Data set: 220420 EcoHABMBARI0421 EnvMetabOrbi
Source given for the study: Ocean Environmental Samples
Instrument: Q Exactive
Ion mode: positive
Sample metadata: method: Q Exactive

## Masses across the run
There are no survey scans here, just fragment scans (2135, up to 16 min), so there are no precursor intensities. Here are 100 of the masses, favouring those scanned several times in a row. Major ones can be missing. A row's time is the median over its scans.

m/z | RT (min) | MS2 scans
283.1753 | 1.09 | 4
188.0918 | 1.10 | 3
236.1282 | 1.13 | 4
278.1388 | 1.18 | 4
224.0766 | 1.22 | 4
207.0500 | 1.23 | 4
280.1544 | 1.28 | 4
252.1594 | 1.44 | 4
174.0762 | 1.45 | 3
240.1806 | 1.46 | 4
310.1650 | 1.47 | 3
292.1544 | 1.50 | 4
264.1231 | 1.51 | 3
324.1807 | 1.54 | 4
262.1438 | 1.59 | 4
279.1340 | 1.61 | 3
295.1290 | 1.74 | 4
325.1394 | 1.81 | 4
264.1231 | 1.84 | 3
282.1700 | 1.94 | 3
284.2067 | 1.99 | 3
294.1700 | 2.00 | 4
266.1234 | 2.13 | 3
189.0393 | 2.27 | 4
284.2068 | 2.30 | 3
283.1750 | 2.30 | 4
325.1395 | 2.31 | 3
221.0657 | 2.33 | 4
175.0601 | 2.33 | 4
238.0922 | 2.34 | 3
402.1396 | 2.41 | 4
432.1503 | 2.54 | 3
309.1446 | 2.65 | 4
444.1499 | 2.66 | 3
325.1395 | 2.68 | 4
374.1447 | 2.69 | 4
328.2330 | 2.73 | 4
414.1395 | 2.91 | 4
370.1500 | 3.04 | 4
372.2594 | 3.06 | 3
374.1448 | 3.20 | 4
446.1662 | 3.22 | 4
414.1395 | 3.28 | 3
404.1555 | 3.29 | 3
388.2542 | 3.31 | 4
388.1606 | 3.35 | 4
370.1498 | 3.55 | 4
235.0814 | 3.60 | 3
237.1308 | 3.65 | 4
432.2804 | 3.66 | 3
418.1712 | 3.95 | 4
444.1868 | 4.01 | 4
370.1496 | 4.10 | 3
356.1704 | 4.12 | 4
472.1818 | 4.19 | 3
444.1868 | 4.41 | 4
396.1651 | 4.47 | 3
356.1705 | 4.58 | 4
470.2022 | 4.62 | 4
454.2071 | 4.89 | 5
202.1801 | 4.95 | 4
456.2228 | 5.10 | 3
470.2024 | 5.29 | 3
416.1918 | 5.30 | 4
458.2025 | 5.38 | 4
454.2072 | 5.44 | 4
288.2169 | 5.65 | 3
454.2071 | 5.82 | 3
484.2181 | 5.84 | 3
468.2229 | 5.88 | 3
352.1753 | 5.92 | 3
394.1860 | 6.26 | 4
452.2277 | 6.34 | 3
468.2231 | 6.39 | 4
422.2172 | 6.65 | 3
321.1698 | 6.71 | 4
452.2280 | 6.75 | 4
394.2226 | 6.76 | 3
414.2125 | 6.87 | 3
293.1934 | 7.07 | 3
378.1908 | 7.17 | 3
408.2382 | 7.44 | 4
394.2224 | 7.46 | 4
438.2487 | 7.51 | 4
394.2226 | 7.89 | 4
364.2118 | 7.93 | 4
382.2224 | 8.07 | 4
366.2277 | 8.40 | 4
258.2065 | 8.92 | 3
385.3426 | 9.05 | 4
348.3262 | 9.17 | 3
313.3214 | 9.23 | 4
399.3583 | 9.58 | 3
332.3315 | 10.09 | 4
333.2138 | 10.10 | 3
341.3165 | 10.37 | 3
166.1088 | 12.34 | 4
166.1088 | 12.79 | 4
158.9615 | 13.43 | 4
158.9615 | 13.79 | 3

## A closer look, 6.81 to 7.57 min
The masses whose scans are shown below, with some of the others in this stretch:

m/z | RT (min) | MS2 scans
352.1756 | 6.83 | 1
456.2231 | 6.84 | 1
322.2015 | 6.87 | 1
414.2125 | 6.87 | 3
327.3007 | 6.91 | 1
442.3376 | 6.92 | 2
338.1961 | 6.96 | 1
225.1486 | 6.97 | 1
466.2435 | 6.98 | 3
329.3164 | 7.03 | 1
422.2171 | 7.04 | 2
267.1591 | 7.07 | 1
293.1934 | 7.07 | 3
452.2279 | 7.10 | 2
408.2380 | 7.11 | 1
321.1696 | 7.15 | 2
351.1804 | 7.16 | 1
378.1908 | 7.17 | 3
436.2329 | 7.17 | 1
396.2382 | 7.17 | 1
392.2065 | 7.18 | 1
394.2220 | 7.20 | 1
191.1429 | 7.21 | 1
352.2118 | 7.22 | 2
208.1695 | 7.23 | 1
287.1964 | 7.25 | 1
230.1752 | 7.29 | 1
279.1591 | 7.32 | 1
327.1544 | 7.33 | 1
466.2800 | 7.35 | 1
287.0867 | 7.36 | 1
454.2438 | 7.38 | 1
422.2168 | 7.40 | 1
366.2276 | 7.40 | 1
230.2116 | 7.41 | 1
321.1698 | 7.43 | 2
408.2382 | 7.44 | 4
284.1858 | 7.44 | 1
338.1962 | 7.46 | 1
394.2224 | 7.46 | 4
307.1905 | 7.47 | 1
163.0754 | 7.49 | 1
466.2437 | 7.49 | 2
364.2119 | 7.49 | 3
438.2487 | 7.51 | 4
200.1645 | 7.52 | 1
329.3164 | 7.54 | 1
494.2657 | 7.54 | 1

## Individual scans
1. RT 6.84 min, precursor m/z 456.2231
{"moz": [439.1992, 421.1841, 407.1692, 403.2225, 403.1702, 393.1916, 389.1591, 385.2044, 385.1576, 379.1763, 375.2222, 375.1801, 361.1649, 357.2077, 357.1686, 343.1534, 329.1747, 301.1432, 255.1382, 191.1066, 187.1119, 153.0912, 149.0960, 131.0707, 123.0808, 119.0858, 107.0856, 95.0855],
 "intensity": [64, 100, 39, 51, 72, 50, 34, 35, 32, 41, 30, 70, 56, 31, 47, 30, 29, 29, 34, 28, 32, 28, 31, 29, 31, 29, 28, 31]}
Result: Ion C22H34NO9+, likely [M+NH4]+ of C22H30O9; structure open.
Peak formulas, by exact mass: 95.0855: C7H11+ | 107.0856: C8H11+ | 119.0858: C9H11+ | 123.0808: C8H11O+ | 131.0707: C6H11O3+ | 149.0960: C10H13O+ | 153.0912: C9H13O2+ | 187.1119: C13H15O+ | 191.1066: C12H15O2+ | 329.1747: C20H25O4+ | 343.1534: C20H23O5+ | 361.1649: C20H25O6+ | 375.1801: C21H27O6+ | 379.1763: C20H27O7+ (C2H7NO2 lost) | 389.1591: C21H25O7+ | 393.1916: C21H29O7+ (CH5NO2 lost) | 407.1692: C21H27O8+

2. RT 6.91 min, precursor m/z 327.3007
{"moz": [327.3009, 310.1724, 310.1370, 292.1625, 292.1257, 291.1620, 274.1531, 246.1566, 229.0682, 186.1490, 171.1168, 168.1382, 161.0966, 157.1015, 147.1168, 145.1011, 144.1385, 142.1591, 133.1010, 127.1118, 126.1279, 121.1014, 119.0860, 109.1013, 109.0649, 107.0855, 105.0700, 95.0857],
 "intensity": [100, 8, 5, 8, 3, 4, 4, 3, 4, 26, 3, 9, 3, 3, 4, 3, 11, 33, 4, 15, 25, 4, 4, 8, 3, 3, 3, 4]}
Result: Ion formula probably C19H39N2O2+.
Peak formulas, by exact mass: 95.0857: C7H11+ | 105.0700: C8H9+ | 107.0855: C8H11+ | 109.0649: C7H9O+ | 109.1013: C8H13+ | 119.0860: C9H11+ | 121.1014: C9H13+ | 126.1279: C8H16N+ | 127.1118: C8H15O+ | 133.1010: C10H13+ | 142.1591: C9H20N+ (C10H19NO2 lost) | 144.1385: C8H18NO+ (C11H21NO lost) | 145.1011: C11H13+ | 147.1168: C11H15+ | 157.1015: C12H13+ | 161.0966: C11H13O+ | 168.1382: C10H18NO+ (C9H21NO lost) | 171.1168: C13H15+ | 186.1490: C10H20NO2+ (C9H19N lost) | 327.3009: precursor

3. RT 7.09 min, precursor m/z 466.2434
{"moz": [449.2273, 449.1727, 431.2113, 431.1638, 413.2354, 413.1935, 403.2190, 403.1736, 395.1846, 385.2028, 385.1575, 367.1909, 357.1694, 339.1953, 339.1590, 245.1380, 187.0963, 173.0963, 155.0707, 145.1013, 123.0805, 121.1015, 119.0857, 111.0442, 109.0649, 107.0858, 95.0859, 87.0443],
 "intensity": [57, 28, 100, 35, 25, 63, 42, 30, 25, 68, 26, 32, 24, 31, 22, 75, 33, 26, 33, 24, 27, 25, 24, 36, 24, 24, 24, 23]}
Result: Ion formula C24H36NO8+; adduct and structure open.
Peak formulas, by exact mass: 87.0443: C4H7O2+ | 95.0859: C7H11+ | 107.0858: C8H11+ | 109.0649: C7H9O+ | 111.0442: C6H7O2+ | 119.0857: C9H11+ | 121.1015: C9H13+ | 123.0805: C8H11O+ | 145.1013: C11H13+ | 155.0707: C8H11O3+ | 173.0963: C12H13O+ | 187.0963: C9H15O4+ | 245.1380: C12H21O5+ | 339.1590: C21H23O4+ | 339.1953: C22H27O3+ | 357.1694: C21H25O5+ | 367.1909: C23H27O4+ | 395.1846: C24H27O5+ | 403.2190: C19H33NO8+•

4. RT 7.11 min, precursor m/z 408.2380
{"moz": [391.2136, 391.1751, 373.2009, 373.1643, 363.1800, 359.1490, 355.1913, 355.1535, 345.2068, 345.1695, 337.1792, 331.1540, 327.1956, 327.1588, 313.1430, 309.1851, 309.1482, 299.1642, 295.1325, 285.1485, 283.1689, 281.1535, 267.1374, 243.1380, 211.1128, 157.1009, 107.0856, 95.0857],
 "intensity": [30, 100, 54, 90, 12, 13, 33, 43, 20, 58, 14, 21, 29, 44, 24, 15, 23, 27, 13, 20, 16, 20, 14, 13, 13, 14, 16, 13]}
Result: Ion C22H34NO6+, likely [M+NH4]+ of C22H30O6; structure open.
Peak formulas, by exact mass: 95.0857: C7H11+ | 107.0856: C8H11+ | 157.1009: C12H13+ | 211.1128: C15H15O+ | 243.1380: C16H19O2+ (C6H15NO4 lost) | 281.1535: C19H21O2+ | 283.1689: C19H23O2+ | 295.1325: C19H19O3+ | 299.1642: C19H23O3+ | 309.1482: C20H21O3+ | 309.1851: C21H25O2+ | 313.1430: C19H21O4+ | 327.1588: C20H23O4+ | 327.1956: C21H27O3+ | 331.1540: C19H23O5+ | 337.1792: C22H25O3+ | 345.1695: C20H25O5+ | 345.2068: C21H29O4+ (CH5NO2 lost) | 355.1913: C22H27O4+ (2 H2O + NH3 lost) | 363.1800: C20H27O6+ (C2H7N lost) | 373.2009: C22H29O5+ (H2O + NH3 lost)

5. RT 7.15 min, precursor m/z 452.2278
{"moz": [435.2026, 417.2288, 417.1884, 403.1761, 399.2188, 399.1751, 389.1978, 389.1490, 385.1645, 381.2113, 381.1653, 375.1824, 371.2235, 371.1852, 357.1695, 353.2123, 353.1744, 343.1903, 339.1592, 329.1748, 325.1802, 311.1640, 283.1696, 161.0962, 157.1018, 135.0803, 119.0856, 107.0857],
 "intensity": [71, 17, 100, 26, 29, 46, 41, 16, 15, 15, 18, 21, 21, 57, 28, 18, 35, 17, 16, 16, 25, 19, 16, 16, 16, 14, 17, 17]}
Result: Ion C23H34NO8+, likely [M+NH4]+ of C23H30O8; structure open.
Peak formulas, by exact mass: 107.0857: C8H11+ | 119.0856: C9H11+ | 135.0803: C9H11O+ | 157.1018: C12H13+ | 161.0962: C11H13O+ | 283.1696: C19H23O2+ (C4H11NO6 lost) | 311.1640: C20H23O3+ | 325.1802: C21H25O3+ | 329.1748: C20H25O4+ (C3H9NO4 lost) | 339.1592: C21H23O4+ | 343.1903: C21H27O4+ (C2H7NO4 lost) | 353.1744: C22H25O4+ | 357.1695: C21H25O5+ | 371.1852: C22H27O5+ | 385.1645: C22H25O6+ | 403.1761: C22H27O7+ | 435.2026: C23H31O8+ (NH3 lost)

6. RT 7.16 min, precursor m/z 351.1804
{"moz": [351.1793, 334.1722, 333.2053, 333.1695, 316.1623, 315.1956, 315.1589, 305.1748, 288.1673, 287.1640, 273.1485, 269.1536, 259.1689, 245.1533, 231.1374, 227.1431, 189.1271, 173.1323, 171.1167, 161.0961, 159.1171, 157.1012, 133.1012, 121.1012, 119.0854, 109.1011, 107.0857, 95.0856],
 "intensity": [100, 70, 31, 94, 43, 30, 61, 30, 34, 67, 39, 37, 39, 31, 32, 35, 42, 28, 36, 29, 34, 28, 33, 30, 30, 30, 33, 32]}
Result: Ion C19H27O6+, likely [M+H]+ of C19H26O6; structure open.
Peak formulas, by exact mass: 95.0856: C7H11+ | 107.0857: C8H11+ | 109.1011: C8H13+ | 119.0854: C9H11+ | 121.1012: C9H13+ | 133.1012: C10H13+ | 157.1012: C12H13+ (C7H14O6 lost) | 159.1171: C12H15+ (C7H12O6 lost) | 161.0961: C11H13O+ (C8H14O5 lost) | 171.1167: C13H15+ (C6H12O6 lost) | 173.1323: C13H17+ (C6H10O6 lost) | 189.1271: C13H17O+ (C6H10O5 lost) | 227.1431: C16H19O+ (C3H8O5 lost) | 231.1374: C15H19O2+ (C4H8O4 lost) | 245.1533: C16H21O2+ (C3H6O4 lost) | 259.1689: C17H23O2+ (C2H4O4 lost) | 269.1536: C18H21O2+ | 273.1485: C17H21O3+ (C2H6O3 lost) | 287.1640: C18H23O3+ (CH2O2 + H2O lost) | 305.1748: C18H25O4+ (CH2O2 lost) | 315.1589: C19H23O4+ (2 H2O lost) | 333.1695: C19H25O5+ (H2O lost) | 351.1793: precursor

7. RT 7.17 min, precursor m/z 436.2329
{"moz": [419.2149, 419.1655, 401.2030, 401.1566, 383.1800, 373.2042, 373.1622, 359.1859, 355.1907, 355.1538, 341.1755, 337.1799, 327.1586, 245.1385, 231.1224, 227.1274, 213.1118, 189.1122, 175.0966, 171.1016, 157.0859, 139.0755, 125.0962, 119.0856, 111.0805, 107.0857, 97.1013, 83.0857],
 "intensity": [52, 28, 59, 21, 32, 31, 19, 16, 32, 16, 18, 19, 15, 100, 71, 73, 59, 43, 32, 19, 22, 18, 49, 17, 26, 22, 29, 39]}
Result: Ion C23H34NO7+, likely [M+NH4]+ of C23H30O7; structure open.
Peak formulas, by exact mass: 83.0857: C6H11+ | 97.1013: C7H13+ | 107.0857: C8H11+ | 111.0805: C7H11O+ | 119.0856: C9H11+ | 125.0962: C8H13O+ | 139.0755: C8H11O2+ | 157.0859: C8H13O3+ | 171.1016: C9H15O3+ | 175.0966: C8H15O4+ | 189.1122: C9H17O4+ | 213.1118: C11H17O4+ | 227.1274: C12H19O4+ | 231.1224: C11H19O5+ | 245.1385: C12H21O5+ (C11H13NO2 lost) | 327.1586: C20H23O4+ | 337.1799: C22H25O3+ | 341.1755: C21H25O4+ | 355.1538: C21H23O5+ | 355.1907: C22H27O4+ | 359.1859: C21H27O5+ (C2H7NO2 lost)

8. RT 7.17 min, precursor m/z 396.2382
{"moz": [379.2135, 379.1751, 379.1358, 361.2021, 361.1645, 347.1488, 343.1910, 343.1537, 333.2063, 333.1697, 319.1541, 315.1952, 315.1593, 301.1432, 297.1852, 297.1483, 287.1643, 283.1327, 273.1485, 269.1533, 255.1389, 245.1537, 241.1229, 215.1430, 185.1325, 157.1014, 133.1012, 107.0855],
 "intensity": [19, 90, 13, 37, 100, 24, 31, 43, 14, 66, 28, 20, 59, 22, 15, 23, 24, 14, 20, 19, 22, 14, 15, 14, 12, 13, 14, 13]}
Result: Ion C21H34NO6+, likely [M+NH4]+ of C21H30O6; structure open.
Peak formulas, by exact mass: 107.0855: C8H11+ | 133.1012: C10H13+ | 157.1014: C12H13+ | 185.1325: C14H17+ | 215.1430: C15H19O+ (C6H15NO5 lost) | 245.1537: C16H21O2+ (C5H13NO4 lost) | 269.1533: C18H21O2+ | 283.1327: C18H19O3+ | 287.1643: C18H23O3+ | 297.1483: C19H21O3+ | 297.1852: C20H25O2+ | 301.1432: C18H21O4+ | 315.1593: C19H23O4+ | 315.1952: C20H27O3+ | 319.1541: C18H23O5+ | 333.1697: C19H25O5+ | 333.2063: C20H29O4+ (CH5NO2 lost) | 343.1910: C21H27O4+ (2 H2O + NH3 lost) | 361.2021: C21H29O5+ (H2O + NH3 lost)

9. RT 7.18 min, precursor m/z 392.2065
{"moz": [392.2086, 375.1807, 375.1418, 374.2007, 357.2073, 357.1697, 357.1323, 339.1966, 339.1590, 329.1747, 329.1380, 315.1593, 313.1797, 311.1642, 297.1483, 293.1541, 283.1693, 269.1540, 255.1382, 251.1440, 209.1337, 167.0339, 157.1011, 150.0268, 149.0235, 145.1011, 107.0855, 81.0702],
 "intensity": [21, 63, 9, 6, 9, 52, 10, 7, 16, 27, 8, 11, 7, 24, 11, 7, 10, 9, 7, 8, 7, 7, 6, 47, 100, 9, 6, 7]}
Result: Ion C21H30NO6+, likely [M+NH4]+ of C21H26O6; structure open.
Peak formulas, by exact mass: 81.0702: C6H9+ | 107.0855: C8H11+ | 145.1011: C11H13+ | 149.0235: C8H5O3+ | 157.1011: C12H13+ | 167.0339: C8H7O4+ | 251.1440: C18H19O+ | 255.1382: C17H19O2+ (C4H11NO4 lost) | 269.1540: C18H21O2+ (C3H9NO4 lost) | 283.1693: C19H23O2+ (C2H7NO4 lost) | 293.1541: C20H21O2+ | 297.1483: C19H21O3+ | 311.1642: C20H23O3+ | 313.1797: C20H25O3+ (CH5NO3 lost) | 315.1593: C19H23O4+ (C2H7NO2 lost) | 329.1380: C19H21O5+ | 329.1747: C20H25O4+ (CH5NO2 lost) | 339.1590: C21H23O4+ (2 H2O + NH3 lost) | 357.1697: C21H25O5+ (H2O + NH3 lost) | 375.1807: C21H27O6+ (NH3 lost) | 392.2086: precursor

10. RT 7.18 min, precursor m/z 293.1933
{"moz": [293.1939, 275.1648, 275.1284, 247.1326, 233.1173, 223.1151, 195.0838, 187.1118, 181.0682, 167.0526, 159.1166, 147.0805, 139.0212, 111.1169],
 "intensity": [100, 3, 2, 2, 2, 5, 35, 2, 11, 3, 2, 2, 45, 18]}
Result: Ion formula C18H29OS+; adduct and structure open. This scan alone may not settle the call.
Peak formulas, by exact mass: 111.1169: C8H15+ (C10H14OS lost) | 139.0212: C7H7OS+ (C11H22 lost) | 167.0526: C9H11OS+ (C9H18 lost) | 181.0682: C10H13OS+ (C8H16 lost) | 195.0838: C11H15OS+ (C7H14 lost) | 223.1151: C13H19OS+ (C5H10 lost) | 293.1939: precursor

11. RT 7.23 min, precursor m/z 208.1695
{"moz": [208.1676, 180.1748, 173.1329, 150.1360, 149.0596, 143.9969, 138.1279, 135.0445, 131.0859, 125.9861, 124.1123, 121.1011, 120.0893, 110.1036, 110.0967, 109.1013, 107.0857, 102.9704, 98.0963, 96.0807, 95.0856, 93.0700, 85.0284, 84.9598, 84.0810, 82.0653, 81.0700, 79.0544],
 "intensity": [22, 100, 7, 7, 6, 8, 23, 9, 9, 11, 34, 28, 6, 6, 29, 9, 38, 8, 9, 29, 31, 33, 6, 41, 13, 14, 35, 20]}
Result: Ion formula probably C13H22NO+.
Chance of each structure for C13H23NO2 [M+H-H2O]+: 12% 12-cyanododecanoic acid, N#CCCCCCCCCCCCC(=O)O | 88% something else
Peak formulas, by exact mass: 79.0544: C6H7+ (C7H15NO lost) | 81.0700: C6H9+ (C7H13NO lost) | 82.0653: C5H8N+ (C8H14O lost) | 84.0810: C5H10N+ (C8H12O lost) | 93.0700: C7H9+ (C6H13NO lost) | 95.0856: C7H11+ (C6H11NO lost) | 96.0807: C6H10N+ (C7H12O lost) | 98.0963: C6H12N+ (C7H10O lost) | 107.0857: C8H11+ (C5H11NO lost) | 109.1013: C8H13+ (C5H9NO lost) | 110.0967: C7H12N+ (C6H10O lost) | 121.1011: C9H13+ (C4H9NO lost) | 124.1123: C8H14N+ (C5H8O lost) | 131.0859: C10H11+ | 138.1279: C9H16N+ (C4H6O lost) | 173.1329: C13H17+ (H2O + NH3 lost) | 180.1748: C12H22N+ (CO lost) | 208.1676: precursor

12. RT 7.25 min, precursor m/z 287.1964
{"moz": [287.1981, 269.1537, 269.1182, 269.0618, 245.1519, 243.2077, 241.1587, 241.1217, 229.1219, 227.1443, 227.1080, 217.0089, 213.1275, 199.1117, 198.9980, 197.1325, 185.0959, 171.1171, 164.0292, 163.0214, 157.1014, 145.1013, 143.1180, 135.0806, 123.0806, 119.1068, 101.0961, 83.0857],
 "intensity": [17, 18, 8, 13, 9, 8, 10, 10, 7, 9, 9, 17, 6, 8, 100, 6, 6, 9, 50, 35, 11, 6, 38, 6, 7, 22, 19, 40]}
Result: Ion formula probably C14H27N2O4+. This scan alone may not settle the call.

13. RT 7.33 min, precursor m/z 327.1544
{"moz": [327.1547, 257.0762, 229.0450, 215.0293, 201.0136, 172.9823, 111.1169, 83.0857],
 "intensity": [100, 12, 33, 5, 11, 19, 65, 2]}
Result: By mass alone: 111.1169 C8H15+. Ranked ion formulas (unconfirmed): C17H28O2PS+, score 0.25. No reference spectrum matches.

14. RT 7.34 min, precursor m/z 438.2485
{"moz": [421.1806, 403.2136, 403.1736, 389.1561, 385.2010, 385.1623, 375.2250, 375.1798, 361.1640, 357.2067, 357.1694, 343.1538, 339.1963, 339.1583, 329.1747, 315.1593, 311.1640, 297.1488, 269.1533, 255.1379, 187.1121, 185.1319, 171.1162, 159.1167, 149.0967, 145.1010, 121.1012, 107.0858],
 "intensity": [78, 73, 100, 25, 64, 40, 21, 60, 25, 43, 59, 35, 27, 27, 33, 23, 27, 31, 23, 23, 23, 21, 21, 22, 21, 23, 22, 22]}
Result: Ion formula C23H36NO7+; adduct and structure open.
Peak formulas, by exact mass: 107.0858: C8H11+ | 121.1012: C9H13+ | 145.1010: C11H13+ | 149.0967: C10H13O+ | 159.1167: C12H15+ | 171.1162: C13H15+ | 185.1319: C14H17+ | 187.1121: C13H15O+ | 311.1640: C20H23O3+ | 329.1747: C20H25O4+ | 339.1583: C21H23O4+ | 339.1963: C22H27O3+ | 343.1538: C20H23O5+ | 357.1694: C21H25O5+ | 357.2067: C22H29O4+ | 361.1640: C20H25O6+ | 375.1798: C21H27O6+ | 385.2010: C23H29O5+ (2 H2O + NH3 lost)

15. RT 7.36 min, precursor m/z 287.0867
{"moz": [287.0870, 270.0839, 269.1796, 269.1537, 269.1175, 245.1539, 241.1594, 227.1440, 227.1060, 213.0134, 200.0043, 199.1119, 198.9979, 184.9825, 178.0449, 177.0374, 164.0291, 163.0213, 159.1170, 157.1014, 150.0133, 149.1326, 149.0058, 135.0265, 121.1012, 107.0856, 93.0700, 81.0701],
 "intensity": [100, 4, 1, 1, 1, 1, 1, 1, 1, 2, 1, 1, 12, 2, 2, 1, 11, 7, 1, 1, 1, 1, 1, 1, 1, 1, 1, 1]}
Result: By mass alone: 121.1012 C9H13+, 107.0856 C8H11+, 93.0700 C7H9+, 81.0701 C6H9+. Ranked ion formulas (unconfirmed): C14H20ClO2S+, score 0.11. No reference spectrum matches.

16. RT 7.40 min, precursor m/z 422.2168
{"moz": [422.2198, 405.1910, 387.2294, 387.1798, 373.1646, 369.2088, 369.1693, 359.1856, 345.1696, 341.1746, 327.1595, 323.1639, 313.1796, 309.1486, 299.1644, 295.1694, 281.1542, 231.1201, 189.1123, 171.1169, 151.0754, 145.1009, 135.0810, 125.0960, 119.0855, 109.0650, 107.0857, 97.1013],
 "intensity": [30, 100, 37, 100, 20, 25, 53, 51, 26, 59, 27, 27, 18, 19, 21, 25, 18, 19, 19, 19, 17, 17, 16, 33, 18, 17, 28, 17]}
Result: Ion C22H32NO7+, likely [M+NH4]+ of C22H28O7; structure open.
Peak formulas, by exact mass: 97.1013: C7H13+ | 107.0857: C8H11+ | 109.0650: C7H9O+ | 119.0855: C9H11+ | 125.0960: C8H13O+ | 135.0810: C9H11O+ | 145.1009: C11H13+ | 151.0754: C9H11O2+ | 171.1169: C13H15+ | 189.1123: C9H17O4+ | 281.1542: C19H21O2+ | 295.1694: C20H23O2+ | 299.1644: C19H23O3+ (C3H9NO4 lost) | 309.1486: C20H21O3+ | 313.1796: C20H25O3+ (C2H7NO4 lost) | 323.1639: C21H23O3+ | 327.1595: C20H23O4+ | 341.1746: C21H25O4+ | 345.1696: C20H25O5+ (C2H7NO2 lost) | 359.1856: C21H27O5+ (CH5NO2 lost) | 369.1693: C22H25O5+ (2 H2O + NH3 lost) | 373.1646: C21H25O6+ | 387.1798: C22H27O6+ (H2O + NH3 lost) | 405.1910: C22H29O7+ (NH3 lost) | 422.2198: precursor

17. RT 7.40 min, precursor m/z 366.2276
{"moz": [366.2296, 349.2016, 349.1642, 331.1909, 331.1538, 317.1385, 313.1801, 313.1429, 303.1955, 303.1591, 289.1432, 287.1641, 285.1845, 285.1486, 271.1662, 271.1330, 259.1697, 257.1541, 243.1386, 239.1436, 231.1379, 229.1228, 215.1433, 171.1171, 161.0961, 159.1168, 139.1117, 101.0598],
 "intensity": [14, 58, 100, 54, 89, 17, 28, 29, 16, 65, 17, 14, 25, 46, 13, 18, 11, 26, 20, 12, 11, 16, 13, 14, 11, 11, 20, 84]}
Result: Ion C20H32NO5+, likely [M+NH4]+ of C20H28O5; structure open.
Peak formulas, by exact mass: 101.0598: C5H9O2+ | 139.1117: C9H15O+ | 159.1168: C12H15+ | 161.0961: C11H13O+ | 171.1171: C13H15+ (C7H17NO5 lost) | 215.1433: C15H19O+ (C5H13NO4 lost) | 231.1379: C15H19O2+ (C5H13NO3 lost) | 239.1436: C17H19O+ | 257.1541: C17H21O2+ | 259.1697: C17H23O2+ (C3H9NO3 lost) | 271.1330: C17H19O3+ | 285.1486: C18H21O3+ | 285.1845: C19H25O2+ | 287.1641: C18H23O3+ | 289.1432: C17H21O4+ | 303.1591: C18H23O4+ | 303.1955: C19H27O3+ (CH5NO2 lost) | 313.1801: C20H25O3+ (2 H2O + NH3 lost) | 331.1909: C20H27O4+ (H2O + NH3 lost) | 349.2016: C20H29O5+ (NH3 lost) | 366.2296: precursor

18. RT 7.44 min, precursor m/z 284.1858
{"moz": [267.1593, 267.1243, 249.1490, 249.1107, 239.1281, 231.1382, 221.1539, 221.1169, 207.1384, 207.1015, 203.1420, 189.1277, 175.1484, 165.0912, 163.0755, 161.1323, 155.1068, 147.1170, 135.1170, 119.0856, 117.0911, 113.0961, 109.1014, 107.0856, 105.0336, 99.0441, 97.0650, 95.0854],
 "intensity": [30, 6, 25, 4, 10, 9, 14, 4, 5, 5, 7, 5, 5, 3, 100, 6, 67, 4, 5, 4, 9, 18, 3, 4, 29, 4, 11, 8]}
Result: Ion C15H26NO4+, likely [M+NH4]+ of C15H22O4; structure open.
Peak formulas, by exact mass: 95.0854: C7H11+ (C8H15NO4 lost) | 97.0650: C6H9O+ (C9H17NO3 lost) | 99.0441: C5H7O2+ (C10H19NO2 lost) | 105.0336: C7H5O+ | 113.0961: C7H13O+ (C8H13NO3 lost) | 117.0911: C6H13O2+ (C9H13NO2 lost) | 135.1170: C10H15+ (C5H11NO4 lost) | 147.1170: C11H15+ (C4H11NO4 lost) | 155.1068: C9H15O2+ (C6H11NO2 lost) | 161.1323: C12H17+ (C3H9NO4 lost) | 175.1484: C13H19+ (C2H7NO4 lost) | 189.1277: C13H17O+ | 207.1015: C12H15O3+ | 207.1384: C13H19O2+ (C2H7NO2 lost) | 221.1169: C13H17O3+ | 221.1539: C14H21O2+ (CH5NO2 lost) | 231.1382: C15H19O2+ (2 H2O + NH3 lost) | 239.1281: C13H19O4+ (C2H7N lost) | 249.1490: C15H21O3+ (H2O + NH3 lost) | 267.1593: C15H23O4+ (NH3 lost)

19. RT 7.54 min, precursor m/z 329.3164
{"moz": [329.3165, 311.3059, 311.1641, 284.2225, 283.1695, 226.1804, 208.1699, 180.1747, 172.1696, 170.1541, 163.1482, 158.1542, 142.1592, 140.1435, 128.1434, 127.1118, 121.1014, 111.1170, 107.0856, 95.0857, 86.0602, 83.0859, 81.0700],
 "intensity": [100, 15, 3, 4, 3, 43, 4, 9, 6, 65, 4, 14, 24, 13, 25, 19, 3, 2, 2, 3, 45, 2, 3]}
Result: Ion formula probably C19H41N2O2+.
Peak formulas, by exact mass: 81.0700: C6H9+ | 86.0602: C4H8NO+ | 95.0857: C7H11+ | 121.1014: C9H13+ | 127.1118: C8H15O+ | 128.1434: C8H18N+ | 140.1435: C9H18N+ (C10H23NO2 lost) | 142.1592: C9H20N+ (C10H21NO2 lost) | 158.1542: C9H20NO+ (C10H21NO lost) | 163.1482: C12H19+ | 170.1541: C10H20NO+ (C9H21NO lost) | 172.1696: C10H22NO+ (C9H19NO lost) | 180.1747: C12H22N+ | 311.3059: C19H39N2O+ (H2O lost) | 329.3165: precursor

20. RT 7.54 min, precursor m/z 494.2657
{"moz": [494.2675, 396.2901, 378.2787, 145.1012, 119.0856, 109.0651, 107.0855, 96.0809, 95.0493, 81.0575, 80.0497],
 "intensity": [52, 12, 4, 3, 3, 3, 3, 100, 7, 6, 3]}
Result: Precursor loses H3PO4 to 396.2901. By mass alone: 96.0809 C6H10N+, 95.0493 C6H7O+. No confident formula. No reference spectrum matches.

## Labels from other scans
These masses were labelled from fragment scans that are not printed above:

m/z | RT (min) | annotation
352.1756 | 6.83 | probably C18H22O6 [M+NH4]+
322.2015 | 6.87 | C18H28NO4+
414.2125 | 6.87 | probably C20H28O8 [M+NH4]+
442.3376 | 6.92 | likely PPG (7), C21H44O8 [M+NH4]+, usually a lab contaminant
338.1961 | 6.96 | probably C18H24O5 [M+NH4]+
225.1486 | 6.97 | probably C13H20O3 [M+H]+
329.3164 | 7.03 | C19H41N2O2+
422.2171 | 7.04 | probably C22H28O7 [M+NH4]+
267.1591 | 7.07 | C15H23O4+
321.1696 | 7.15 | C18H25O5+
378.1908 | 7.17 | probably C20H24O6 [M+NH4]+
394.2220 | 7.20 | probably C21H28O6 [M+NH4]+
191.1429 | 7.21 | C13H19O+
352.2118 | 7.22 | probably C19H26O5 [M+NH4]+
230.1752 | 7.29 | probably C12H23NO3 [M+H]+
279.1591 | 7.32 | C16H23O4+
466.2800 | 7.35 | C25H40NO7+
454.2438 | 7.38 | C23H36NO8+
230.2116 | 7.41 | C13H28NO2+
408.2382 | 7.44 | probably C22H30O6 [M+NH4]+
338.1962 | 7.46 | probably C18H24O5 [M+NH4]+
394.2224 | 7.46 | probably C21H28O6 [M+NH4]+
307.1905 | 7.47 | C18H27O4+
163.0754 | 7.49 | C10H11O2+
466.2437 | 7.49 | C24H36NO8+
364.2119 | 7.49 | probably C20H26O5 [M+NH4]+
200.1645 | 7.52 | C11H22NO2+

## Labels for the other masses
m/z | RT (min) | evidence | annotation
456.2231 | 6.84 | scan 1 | probably C22H30O9 [M+NH4]+
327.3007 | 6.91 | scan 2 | tentatively C19H39N2O2+
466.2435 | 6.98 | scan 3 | C24H36NO8+
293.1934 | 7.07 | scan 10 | probably C18H29OS+
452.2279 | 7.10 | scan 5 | probably C23H30O8 [M+NH4]+
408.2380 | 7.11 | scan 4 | probably C22H30O6 [M+NH4]+
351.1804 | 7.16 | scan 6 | probably C19H26O6 [M+H]+
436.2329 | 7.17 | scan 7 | probably C23H30O7 [M+NH4]+
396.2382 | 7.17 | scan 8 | probably C21H30O6 [M+NH4]+
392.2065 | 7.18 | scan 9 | probably C21H26O6 [M+NH4]+
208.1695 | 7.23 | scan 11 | tentatively C13H22NO+
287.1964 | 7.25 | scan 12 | tentatively C14H27N2O4+
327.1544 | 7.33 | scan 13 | unlabelled
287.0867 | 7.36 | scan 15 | unlabelled
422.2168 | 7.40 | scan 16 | probably C22H28O7 [M+NH4]+
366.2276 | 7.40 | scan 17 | probably C20H28O5 [M+NH4]+
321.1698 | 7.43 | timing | probably [M+H]+ of the molecule that gives 338.1962 (C18H24O5)
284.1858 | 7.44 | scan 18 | probably C15H22O4 [M+NH4]+
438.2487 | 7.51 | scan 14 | C23H36NO7+
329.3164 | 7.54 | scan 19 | tentatively C19H41N2O2+
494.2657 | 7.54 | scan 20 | unlabelled

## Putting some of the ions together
- At 7.46 min, 2 masses probably come from one molecule, C18H24O5: 338.1962 [M+NH4]+ and 321.1698 [M+H]+.